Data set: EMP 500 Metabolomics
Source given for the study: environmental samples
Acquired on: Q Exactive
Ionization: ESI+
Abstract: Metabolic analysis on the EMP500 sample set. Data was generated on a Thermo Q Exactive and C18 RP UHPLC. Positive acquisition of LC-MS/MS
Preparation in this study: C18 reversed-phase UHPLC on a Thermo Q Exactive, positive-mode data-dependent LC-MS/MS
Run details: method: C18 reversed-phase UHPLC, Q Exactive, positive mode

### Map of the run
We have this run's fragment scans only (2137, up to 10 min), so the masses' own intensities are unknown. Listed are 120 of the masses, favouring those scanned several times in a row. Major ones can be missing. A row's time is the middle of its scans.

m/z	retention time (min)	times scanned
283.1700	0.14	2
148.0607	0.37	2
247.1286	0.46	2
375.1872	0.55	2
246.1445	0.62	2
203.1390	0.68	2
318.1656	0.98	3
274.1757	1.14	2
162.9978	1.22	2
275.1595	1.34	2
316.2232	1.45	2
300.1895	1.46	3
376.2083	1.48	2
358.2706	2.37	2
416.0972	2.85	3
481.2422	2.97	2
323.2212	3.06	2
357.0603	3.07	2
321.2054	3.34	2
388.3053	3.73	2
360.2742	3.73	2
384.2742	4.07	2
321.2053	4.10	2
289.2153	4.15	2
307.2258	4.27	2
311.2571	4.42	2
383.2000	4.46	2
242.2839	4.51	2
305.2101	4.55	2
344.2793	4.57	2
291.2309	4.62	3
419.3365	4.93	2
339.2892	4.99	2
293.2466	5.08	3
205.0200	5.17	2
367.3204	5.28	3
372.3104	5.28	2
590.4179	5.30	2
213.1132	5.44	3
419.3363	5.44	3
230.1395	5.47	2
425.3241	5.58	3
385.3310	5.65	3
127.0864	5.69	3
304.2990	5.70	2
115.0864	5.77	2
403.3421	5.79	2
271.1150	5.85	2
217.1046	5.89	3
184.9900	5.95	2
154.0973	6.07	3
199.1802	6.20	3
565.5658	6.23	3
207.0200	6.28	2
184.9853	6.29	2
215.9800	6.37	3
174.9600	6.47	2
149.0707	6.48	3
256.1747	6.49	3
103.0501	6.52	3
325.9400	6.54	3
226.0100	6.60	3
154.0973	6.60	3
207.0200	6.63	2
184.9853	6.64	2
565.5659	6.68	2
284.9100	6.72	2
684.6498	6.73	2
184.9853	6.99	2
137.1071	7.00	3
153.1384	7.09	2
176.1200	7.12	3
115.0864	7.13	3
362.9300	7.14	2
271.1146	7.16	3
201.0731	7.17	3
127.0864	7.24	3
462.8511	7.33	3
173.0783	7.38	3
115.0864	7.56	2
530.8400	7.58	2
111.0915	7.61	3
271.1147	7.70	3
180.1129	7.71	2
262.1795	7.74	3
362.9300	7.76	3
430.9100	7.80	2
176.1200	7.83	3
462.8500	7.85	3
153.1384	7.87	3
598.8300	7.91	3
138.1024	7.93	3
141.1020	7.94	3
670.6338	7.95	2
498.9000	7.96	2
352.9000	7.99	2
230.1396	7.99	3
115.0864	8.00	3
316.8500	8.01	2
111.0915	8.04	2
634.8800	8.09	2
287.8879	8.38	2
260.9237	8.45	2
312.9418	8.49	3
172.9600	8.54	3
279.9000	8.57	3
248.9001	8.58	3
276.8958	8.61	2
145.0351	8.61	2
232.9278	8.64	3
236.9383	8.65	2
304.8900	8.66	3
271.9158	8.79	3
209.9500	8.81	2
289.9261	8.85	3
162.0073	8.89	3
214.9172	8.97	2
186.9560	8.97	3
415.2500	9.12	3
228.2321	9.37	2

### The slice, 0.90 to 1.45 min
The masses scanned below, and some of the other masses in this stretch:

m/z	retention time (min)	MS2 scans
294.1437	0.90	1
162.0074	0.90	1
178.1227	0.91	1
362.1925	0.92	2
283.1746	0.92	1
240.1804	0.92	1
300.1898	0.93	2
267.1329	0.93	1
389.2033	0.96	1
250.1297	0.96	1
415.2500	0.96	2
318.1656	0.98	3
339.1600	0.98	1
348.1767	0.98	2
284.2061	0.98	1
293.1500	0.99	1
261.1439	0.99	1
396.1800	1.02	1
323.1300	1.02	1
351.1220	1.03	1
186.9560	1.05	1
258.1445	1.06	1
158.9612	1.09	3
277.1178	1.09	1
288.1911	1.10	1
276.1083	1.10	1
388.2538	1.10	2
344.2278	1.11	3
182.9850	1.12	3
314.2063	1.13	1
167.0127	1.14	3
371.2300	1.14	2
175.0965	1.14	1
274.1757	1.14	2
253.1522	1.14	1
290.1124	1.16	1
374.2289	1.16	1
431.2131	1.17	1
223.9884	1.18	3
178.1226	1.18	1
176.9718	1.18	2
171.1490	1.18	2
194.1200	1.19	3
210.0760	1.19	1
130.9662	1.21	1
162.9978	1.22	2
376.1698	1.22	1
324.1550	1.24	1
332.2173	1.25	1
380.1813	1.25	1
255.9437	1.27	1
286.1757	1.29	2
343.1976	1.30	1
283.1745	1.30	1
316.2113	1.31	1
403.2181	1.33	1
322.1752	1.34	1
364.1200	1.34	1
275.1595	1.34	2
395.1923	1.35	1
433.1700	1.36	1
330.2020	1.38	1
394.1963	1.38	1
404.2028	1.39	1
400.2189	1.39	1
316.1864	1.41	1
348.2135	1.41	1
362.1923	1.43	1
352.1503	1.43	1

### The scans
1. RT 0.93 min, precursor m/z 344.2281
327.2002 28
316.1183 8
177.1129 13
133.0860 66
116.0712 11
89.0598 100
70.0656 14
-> [M+NH4]+ of C14H30O8: heptaethylene glycol, OCCOCCOCCOCCOCCOCCOCCO.
Candidates for C14H30O8 [M+NH4]+, with the chance of each:
heptaethylene glycol, OCCOCCOCCOCCOCCOCCOCCO: 93%
something else: 7%
Peaks:
327.2002: C14H31O8+
177.1129: C8H17O4+ from *CCOCCOCCOCCO
133.0860: C6H13O3+ from *CCOCCOCCO
89.0598: C4H9O2+ from *CCOCCO

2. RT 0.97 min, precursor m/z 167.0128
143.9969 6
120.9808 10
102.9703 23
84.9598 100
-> Reads as inorganic or metal-containing ion.

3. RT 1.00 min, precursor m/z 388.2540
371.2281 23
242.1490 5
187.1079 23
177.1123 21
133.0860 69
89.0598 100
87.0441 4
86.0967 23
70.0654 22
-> Ion formula C16H38NO9+; adduct and structure open.
Peaks:
371.2281: C16H35O9+
177.1123: C8H17O4+
133.0860: C6H13O3+
89.0598: C4H9O2+
87.0441: C4H7O2+

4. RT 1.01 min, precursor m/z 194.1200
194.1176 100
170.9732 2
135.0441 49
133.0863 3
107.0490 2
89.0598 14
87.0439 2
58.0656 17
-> C11H16NO2+; most likely C11H15NO2 as [M+H]+. No structure assigned.
Candidates for C11H15NO2 [M+H]+, with the chance of each:
Butyl 4-aminobenzoate, CCCCOC(=O)c1ccc(N)cc1: 20%
pentyl pyridine-4-carboxylate, CCCCCOC(=O)c1ccncc1: 4%
something else: 76%
Peaks:
194.1176: C11H16NO2+ (precursor)
135.0441: C8H7O2+
107.0490: C7H7O+
87.0439: C4H7O2+
58.0656: C3H8N+

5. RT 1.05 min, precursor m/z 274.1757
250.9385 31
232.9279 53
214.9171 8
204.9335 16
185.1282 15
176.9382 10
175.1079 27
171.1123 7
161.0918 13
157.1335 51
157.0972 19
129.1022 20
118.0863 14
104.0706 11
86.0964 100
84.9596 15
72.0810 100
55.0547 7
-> C12H24N3O4+; most likely C12H23N3O4 as [M+H]+. No structure assigned.
Candidates for C12H23N3O4 [M+H]+, with the chance of each:
Val-Gly-Val, CC(C)C(N)C(=O)NCC(=O)NC(C(=O)O)C(C)C: 39%
Gly-Val-Val, CC(C)C(NC(=O)C(NC(=O)CN)C(C)C)C(=O)O: 4%
something else: 57%
Peaks:
185.1282: C9H17N2O2+
175.1079: C7H15N2O3+
171.1123: C8H15N2O2+
161.0918: C6H13N2O3+
157.1335: C8H17N2O+
157.0972: C7H13N2O2+
129.1022: C6H13N2O+
118.0863: C5H12NO2+
104.0706: C4H10NO2+
86.0964: C5H12N+
72.0810: C4H10N+
55.0547: C4H7+

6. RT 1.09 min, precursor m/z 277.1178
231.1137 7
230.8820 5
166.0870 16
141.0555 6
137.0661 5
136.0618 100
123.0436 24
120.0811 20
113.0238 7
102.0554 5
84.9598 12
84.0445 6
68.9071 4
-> Best ion formula, uncertain: C14H17N2O4+.

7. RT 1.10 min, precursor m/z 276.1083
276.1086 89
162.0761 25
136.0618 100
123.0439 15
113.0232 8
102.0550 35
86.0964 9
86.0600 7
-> C12H14N5O3+; most likely C12H13N5O3 as [M+H]+. No structure assigned.
Candidates for C12H13N5O3 [M+H]+, with the chance of each:
C#CC1(CO)OC(n2cnc3c(N)ncnc32)CC1O: 41%
5-(6-aminopurin-9-yl)-2-(2H-oxet-2-yl)oxolan-3-ol, Nc1ncnc2c1ncn2C1CC(O)C(C2C=CO2)O1: 16%
Nc1ncnc2c1ncn2C1C(=O)C(O)C2(CO)CC12: 6%
something else: 37%
Peaks:
276.1086: C12H14N5O3+ (precursor)
136.0618: C5H6N5+
123.0439: C7H7O2+
113.0232: C5H5O3+
102.0550: C4H8NO2+
86.0600: C4H8NO+

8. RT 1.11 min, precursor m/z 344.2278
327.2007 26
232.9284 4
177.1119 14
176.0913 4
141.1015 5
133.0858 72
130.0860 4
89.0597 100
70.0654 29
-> Ion formula C14H34NO8+; adduct and structure open.
Peaks:
327.2007: C14H31O8+
177.1119: C8H17O4+
176.0913: C7H14NO4+
133.0858: C6H13O3+
89.0597: C4H9O2+

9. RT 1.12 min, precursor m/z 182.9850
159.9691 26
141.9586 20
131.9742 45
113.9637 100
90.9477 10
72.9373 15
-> Reads as inorganic or metal-containing ion.

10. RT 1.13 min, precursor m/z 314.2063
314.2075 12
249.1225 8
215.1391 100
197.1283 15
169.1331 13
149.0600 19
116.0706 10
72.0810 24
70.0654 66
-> C15H28N3O4+; most likely C15H27N3O4 as [M+H]+. No structure assigned.
Candidates for C15H27N3O4 [M+H]+, with the chance of each:
Val-Pro-Val, CC(C)C(N)C(=O)N1CCCC1C(=O)NC(C(=O)O)C(C)C: 22%
Pro-Val-Val, CC(C)C(NC(=O)C(NC(=O)C1CCCN1)C(C)C)C(=O)O: 8%
Val-Val-Pro, CC(C)C(N)C(=O)NC(C(=O)N1CCCC1C(=O)O)C(C)C: 6%
something else: 64%
Peaks:
314.2075: C15H28N3O4+ (precursor)
215.1391: C10H19N2O3+
197.1283: C10H17N2O2+
169.1331: C9H17N2O+
149.0600: C9H9O2+
116.0706: C5H10NO2+
72.0810: C4H10N+
70.0654: C4H8N+

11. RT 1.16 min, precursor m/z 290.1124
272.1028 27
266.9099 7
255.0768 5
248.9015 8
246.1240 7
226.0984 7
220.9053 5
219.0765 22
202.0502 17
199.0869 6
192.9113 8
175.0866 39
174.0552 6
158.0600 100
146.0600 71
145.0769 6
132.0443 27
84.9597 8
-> Ion formula C14H16N3O4+; adduct and structure open.
Peaks:
272.1028: C14H14N3O3+
255.0768: C14H11N2O3+
246.1240: C13H16N3O2+
226.0984: C13H12N3O+
219.0765: C11H11N2O3+
202.0502: C11H8NO3+
199.0869: C12H11N2O+
175.0866: C10H11N2O+
174.0552: C10H8NO2+
158.0600: C10H8NO+
146.0600: C9H8NO+
145.0769: C9H9N2+
132.0443: C8H6NO+

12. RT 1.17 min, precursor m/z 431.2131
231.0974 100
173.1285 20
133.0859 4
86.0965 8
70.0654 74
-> C18H31N4O8+; most likely C18H30N4O8 as [M+H]+. No structure assigned.
Peaks:
231.0974: C9H15N2O5+
173.1285: C8H17N2O2+
133.0859: C6H13O3+
86.0965: C5H12N+
70.0654: C4H8N+

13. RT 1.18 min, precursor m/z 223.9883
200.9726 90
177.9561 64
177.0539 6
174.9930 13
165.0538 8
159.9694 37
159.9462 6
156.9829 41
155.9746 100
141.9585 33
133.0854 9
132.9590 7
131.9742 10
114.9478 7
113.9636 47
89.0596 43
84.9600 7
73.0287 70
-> Reads as inorganic or metal-containing ion.

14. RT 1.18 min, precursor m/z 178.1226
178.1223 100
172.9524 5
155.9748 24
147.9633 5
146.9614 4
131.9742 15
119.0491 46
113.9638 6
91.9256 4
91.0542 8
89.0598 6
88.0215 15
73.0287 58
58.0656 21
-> Ion formula C11H16NO+; adduct and structure open.

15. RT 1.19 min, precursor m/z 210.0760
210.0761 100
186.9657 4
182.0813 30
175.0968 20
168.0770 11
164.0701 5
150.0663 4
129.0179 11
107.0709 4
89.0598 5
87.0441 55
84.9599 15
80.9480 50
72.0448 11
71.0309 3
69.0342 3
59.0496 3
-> Best ion formula, uncertain: C10H12NO4+.
Candidates for C10H11NO4 [M+H]+, with the chance of each:
(4-isocyano-5-oxooxolan-2-yl)methyl 2-methylprop-2-enoate, [C-]#[N+]C1CC(COC(=O)C(=C)C)OC1=O: 10%
something else: 90%
Peaks:
210.0761: C10H12NO4+ (precursor)
182.0813: C9H12NO3+
168.0770: C9H12O3+•
164.0701: C9H10NO2+
129.0179: C5H5O4+
89.0598: C4H9O2+
87.0441: C4H7O2+
72.0448: C3H6NO+
69.0342: C4H5O+
59.0496: C3H7O+

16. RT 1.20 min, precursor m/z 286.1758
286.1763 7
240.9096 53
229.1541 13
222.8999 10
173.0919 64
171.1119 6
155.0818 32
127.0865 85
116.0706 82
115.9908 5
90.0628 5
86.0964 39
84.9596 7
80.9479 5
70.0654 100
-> C13H24N3O4+; most likely C13H23N3O4 as [M+H]+. No structure assigned.
Candidates for C13H23N3O4 [M+H]+, with the chance of each:
Gly-Pro-Ile, CCC(C)C(NC(=O)C1CCCN1C(=O)CN)C(=O)O: 15%
Gly-Pro-Leu, CC(C)CC(NC(=O)C1CCCN1C(=O)CN)C(=O)O: 10%
something else: 75%
Peaks:
286.1763: C13H24N3O4+ (precursor)
229.1541: C11H21N2O3+
173.0919: C7H13N2O3+
171.1119: C8H15N2O2+
155.0818: C7H11N2O2+
127.0865: C6H11N2O+
116.0706: C5H10NO2+
86.0964: C5H12N+
70.0654: C4H8N+

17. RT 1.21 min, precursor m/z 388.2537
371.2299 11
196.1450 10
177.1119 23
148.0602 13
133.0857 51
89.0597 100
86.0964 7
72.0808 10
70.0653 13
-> Likely Octaethylene glycol, OCCOCCOCCOCCOCCOCCOCCOCCO (C16H34O9, [M+NH4]+). Likely class: Organooxygen compounds.
Candidates for C16H34O9 [M+NH4]+, with the chance of each:
Octaethylene glycol, OCCOCCOCCOCCOCCOCCOCCOCCO: 88%
something else: 12%
Peaks:
371.2299: C16H35O9+
177.1119: C8H17O4+ from *CCOCCOCCOCCO
133.0857: C6H13O3+ from *CCOCCOCCO
89.0597: C4H9O2+ from *CCOCCO

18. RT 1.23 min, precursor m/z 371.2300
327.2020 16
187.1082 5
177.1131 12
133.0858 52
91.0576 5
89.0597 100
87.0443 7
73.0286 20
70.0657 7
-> [M+H]+ of C16H34O9; probably Octaethylene glycol, OCCOCCOCCOCCOCCOCCOCCOCCO or a near isomer.
Candidates for C16H34O9 [M+H]+, with the chance of each:
Octaethylene glycol, OCCOCCOCCOCCOCCOCCOCCOCCO: 45%
something else: 55%
Peaks:
327.2020: C14H31O8+
177.1131: C8H17O4+
133.0858: C6H13O3+
89.0597: C4H9O2+
87.0443: C4H7O2+
73.0286: C3H5O2+

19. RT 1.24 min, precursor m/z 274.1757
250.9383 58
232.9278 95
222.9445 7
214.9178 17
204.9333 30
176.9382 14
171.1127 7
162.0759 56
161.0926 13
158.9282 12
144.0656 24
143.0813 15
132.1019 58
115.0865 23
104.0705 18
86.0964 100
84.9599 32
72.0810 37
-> C12H24N3O4+; most likely C12H23N3O4 as [M+H]+. No structure assigned.
Peaks:
171.1127: C8H15N2O2+
162.0759: C6H12NO4+
161.0926: C6H13N2O3+
144.0656: C6H10NO3+
143.0813: C6H11N2O2+
132.1019: C6H14NO2+
115.0865: C5H11N2O+
104.0705: C4H10NO2+
86.0964: C5H12N+
72.0810: C4H10N+

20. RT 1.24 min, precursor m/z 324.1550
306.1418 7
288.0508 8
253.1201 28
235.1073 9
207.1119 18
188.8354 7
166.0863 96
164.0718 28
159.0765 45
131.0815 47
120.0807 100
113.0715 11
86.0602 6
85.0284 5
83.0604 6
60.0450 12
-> [M+H]+ of C15H21N3O5; probably Ala-Ser-Phe, CC(N)C(=O)NC(CO)C(=O)NC(Cc1ccccc1)C(=O)O or a near isomer.
Peaks:
253.1201: C15H15N3O+•
235.1073: C12H15N2O3+
207.1119: C11H15N2O2+
166.0863: C9H12NO2+
159.0765: C6H11N2O3+
131.0815: C5H11N2O2+
120.0807: C8H10N+
113.0715: C5H9N2O+
86.0602: C4H8NO+
85.0284: C4H5O2+
83.0604: C4H7N2+
60.0450: C2H6NO+

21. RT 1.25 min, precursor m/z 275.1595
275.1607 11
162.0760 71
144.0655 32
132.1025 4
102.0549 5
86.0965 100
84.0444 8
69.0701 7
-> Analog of Leu-Glu (CC(C)CC(N)C(=O)NC(CCC(=O)O)C(=O)O); mass difference +14.0157, +CH2. So [M+H]+ of C12H22N2O5. Likely change: one more CH2 (methylated form or homolog). The link is tentative.
Peaks:
275.1607: C12H23N2O5+ (precursor)
162.0760: C6H12NO4+
144.0655: C6H10NO3+
132.1025: C6H14NO2+
102.0549: C4H8NO2+
86.0965: C5H12N+
84.0444: C4H6NO+
69.0701: C5H9+

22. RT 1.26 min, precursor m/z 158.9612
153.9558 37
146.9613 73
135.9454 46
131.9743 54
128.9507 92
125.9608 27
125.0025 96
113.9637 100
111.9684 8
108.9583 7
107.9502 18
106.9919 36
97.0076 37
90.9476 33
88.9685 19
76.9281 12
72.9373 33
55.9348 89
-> Reads as inorganic or metal-containing ion.

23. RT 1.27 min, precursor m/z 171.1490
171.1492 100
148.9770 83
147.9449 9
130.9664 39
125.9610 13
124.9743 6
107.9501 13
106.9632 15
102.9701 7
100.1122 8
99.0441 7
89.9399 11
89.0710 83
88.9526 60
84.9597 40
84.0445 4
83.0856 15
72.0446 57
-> C9H19N2O+; most likely C9H18N2O as [M+H]+. No structure assigned. Some main peaks are unassigned, so the spectrum may be mixed.

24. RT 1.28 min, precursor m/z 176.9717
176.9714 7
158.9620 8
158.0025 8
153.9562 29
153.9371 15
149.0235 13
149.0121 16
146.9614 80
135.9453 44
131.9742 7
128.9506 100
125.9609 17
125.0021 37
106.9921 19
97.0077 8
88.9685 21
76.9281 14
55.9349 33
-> Reads as inorganic or metal-containing ion.

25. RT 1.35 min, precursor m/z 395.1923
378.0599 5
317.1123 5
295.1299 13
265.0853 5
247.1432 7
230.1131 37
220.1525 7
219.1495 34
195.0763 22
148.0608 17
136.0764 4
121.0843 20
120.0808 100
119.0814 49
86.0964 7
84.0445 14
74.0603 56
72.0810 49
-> Tentatively Gln-Thr-Phe, CC(O)C(NC(=O)C(N)CCC(N)=O)C(=O)NC(Cc1ccccc1)C(=O)O or a related isomer (C18H26N4O6, [M+H]+). A better scan would help confirm this.
Peaks:
317.1123: C16H17N2O5+
295.1299: C14H19N2O5+
247.1432: C14H19N2O2+
230.1131: C9H16N3O4+
219.1495: C13H19N2O+
195.0763: C9H11N2O3+
148.0608: C5H10NO4+
136.0764: C8H10NO+
120.0808: C8H10N+
119.0814: C4H11N2O2+
86.0964: C5H12N+
84.0445: C4H6NO+
74.0603: C3H8NO+
72.0810: C4H10N+

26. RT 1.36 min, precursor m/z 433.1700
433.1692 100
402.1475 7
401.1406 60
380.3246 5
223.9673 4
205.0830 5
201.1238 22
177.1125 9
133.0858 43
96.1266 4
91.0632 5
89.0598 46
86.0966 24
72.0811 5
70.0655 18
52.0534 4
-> Fragments with one fitting formula: 89.0598 C4H9O2+, 86.0966 C5H12N+, 72.0811 C4H10N+, 70.0655 C4H8N+. Possible markers: 89.0598 (polyethylene glycol unit), 86.0966 (leucine or isoleucine immonium), 70.0655 (proline immonium). No formula scored well. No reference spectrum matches.

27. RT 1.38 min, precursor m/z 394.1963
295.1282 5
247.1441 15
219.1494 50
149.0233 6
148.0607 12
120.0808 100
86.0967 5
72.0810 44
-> C19H28N3O6+; most likely C19H27N3O6 as [M+H]+. No structure assigned.
Candidates for C19H27N3O6 [M+H]+, with the chance of each:
Phe-Val-Glu, CC(C)C(NC(=O)C(N)Cc1ccccc1)C(=O)NC(CCC(=O)O)C(=O)O: 23%
Val-Phe-Glu, CC(C)C(N)C(=O)NC(Cc1ccccc1)C(=O)NC(CCC(=O)O)C(=O)O: 5%
something else: 72%
Peaks:
295.1282: C14H19N2O5+
247.1441: C14H19N2O2+
219.1494: C13H19N2O+
149.0233: C8H5O3+
148.0607: C5H10NO4+
120.0808: C8H10N+
86.0967: C5H12N+
72.0810: C4H10N+

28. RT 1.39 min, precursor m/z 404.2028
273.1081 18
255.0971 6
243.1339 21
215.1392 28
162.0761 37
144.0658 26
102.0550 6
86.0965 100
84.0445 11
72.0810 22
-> C17H30N3O8+; most likely C17H29N3O8 as [M+H]+. No structure assigned.
Peaks:
273.1081: C11H17N2O6+
255.0971: C11H15N2O5+
243.1339: C11H19N2O4+
215.1392: C10H19N2O3+
162.0761: C6H12NO4+
144.0658: C6H10NO3+
102.0550: C4H8NO2+
86.0965: C5H12N+
84.0445: C4H6NO+
72.0810: C4H10N+

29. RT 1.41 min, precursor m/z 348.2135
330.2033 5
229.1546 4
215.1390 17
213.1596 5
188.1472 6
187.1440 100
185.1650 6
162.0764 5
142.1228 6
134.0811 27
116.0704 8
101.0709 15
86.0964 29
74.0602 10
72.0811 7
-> C15H30N3O6+; most likely C15H29N3O6 as [M+H]+. No structure assigned.
Peaks:
330.2033: C15H28N3O5+
229.1546: C11H21N2O3+
215.1390: C10H19N2O3+
213.1596: C11H21N2O2+
187.1440: C9H19N2O2+
185.1650: C10H21N2O+
162.0764: C6H12NO4+
142.1228: C8H16NO+
134.0811: C5H12NO3+
116.0704: C5H10NO2+
101.0709: C4H9N2O+
86.0964: C5H12N+
74.0602: C3H8NO+
72.0811: C4H10N+

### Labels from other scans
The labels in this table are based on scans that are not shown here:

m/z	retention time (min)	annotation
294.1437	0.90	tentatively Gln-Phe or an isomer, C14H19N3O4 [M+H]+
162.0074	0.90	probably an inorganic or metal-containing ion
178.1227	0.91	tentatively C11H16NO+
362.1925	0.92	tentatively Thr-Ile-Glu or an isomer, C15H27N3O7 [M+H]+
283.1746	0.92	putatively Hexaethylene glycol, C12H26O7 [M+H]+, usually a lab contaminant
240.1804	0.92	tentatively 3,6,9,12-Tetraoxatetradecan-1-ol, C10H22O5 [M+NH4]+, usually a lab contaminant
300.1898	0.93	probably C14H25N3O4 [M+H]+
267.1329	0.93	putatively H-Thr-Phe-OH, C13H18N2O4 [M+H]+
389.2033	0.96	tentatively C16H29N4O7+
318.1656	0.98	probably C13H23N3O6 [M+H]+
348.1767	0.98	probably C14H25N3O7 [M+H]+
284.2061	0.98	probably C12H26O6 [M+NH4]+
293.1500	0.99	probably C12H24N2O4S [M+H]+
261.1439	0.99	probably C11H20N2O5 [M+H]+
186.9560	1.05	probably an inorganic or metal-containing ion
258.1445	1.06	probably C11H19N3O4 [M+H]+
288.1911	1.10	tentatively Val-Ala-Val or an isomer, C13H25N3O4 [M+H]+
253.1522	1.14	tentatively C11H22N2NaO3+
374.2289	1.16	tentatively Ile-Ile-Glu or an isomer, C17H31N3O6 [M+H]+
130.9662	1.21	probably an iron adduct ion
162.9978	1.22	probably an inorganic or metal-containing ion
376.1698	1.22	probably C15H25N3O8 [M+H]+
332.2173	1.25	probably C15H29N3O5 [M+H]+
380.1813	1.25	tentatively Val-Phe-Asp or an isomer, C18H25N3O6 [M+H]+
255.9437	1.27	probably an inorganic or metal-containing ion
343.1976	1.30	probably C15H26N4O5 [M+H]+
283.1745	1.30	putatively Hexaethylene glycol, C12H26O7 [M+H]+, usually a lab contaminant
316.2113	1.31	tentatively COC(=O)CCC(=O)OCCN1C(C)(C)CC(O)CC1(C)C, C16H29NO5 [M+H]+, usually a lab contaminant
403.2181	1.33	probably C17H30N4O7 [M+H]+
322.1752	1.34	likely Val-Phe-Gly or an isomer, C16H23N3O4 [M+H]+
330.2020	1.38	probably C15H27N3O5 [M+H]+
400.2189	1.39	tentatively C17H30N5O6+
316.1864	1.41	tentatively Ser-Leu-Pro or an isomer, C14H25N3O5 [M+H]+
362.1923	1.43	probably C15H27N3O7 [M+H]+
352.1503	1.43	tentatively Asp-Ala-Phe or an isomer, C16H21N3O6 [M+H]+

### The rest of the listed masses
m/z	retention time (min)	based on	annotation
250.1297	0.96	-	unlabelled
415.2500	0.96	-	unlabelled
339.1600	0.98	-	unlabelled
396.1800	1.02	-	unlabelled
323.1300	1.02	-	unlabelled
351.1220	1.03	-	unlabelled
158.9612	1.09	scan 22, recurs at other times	probably an inorganic or metal-containing ion (perhaps background, or a peak's tail)
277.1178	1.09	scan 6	tentatively C14H17N2O4+
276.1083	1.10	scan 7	probably C12H13N5O3 [M+H]+
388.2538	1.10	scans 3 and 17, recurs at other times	likely Octaethylene glycol, C16H34O9 [M+NH4]+, usually a lab contaminant (perhaps background, or a peak's tail)
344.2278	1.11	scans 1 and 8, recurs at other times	heptaethylene glycol, C14H30O8 [M+NH4]+, usually a lab contaminant (perhaps background, or a peak's tail)
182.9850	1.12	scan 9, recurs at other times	probably an inorganic or metal-containing ion (perhaps background, or a peak's tail)
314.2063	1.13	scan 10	probably C15H27N3O4 [M+H]+
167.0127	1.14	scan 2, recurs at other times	probably an inorganic or metal-containing ion (perhaps background, or a peak's tail)
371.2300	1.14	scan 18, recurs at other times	likely Octaethylene glycol or an isomer, C16H34O9 [M+H]+, usually a lab contaminant (perhaps background, or a peak's tail)
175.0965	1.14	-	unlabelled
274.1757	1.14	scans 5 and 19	probably C12H23N3O4 [M+H]+
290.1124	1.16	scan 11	C14H16N3O4+
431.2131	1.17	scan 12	probably C18H30N4O8 [M+H]+
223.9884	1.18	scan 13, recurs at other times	probably an inorganic or metal-containing ion (perhaps background, or a peak's tail)
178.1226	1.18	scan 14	probably C11H16NO+
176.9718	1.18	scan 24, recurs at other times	probably an inorganic or metal-containing ion (perhaps background, or a peak's tail)
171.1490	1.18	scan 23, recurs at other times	probably C9H18N2O [M+H]+ (the spectrum may be mixed) (perhaps background, or a peak's tail)
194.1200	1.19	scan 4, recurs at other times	probably C11H15NO2 [M+H]+ (perhaps background, or a peak's tail)
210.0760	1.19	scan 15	tentatively C10H12NO4+
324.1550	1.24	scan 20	likely Ala-Ser-Phe or an isomer, C15H21N3O5 [M+H]+
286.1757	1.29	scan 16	probably C13H23N3O4 [M+H]+
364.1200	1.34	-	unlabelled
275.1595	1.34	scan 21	probably C12H22N2O5 [M+H]+
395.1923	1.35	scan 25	tentatively Gln-Thr-Phe or an isomer, C18H26N4O6 [M+H]+
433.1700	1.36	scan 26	unlabelled
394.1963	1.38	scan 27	probably C19H27N3O6 [M+H]+
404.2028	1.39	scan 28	probably C17H29N3O8 [M+H]+
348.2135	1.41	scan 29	probably C15H29N3O6 [M+H]+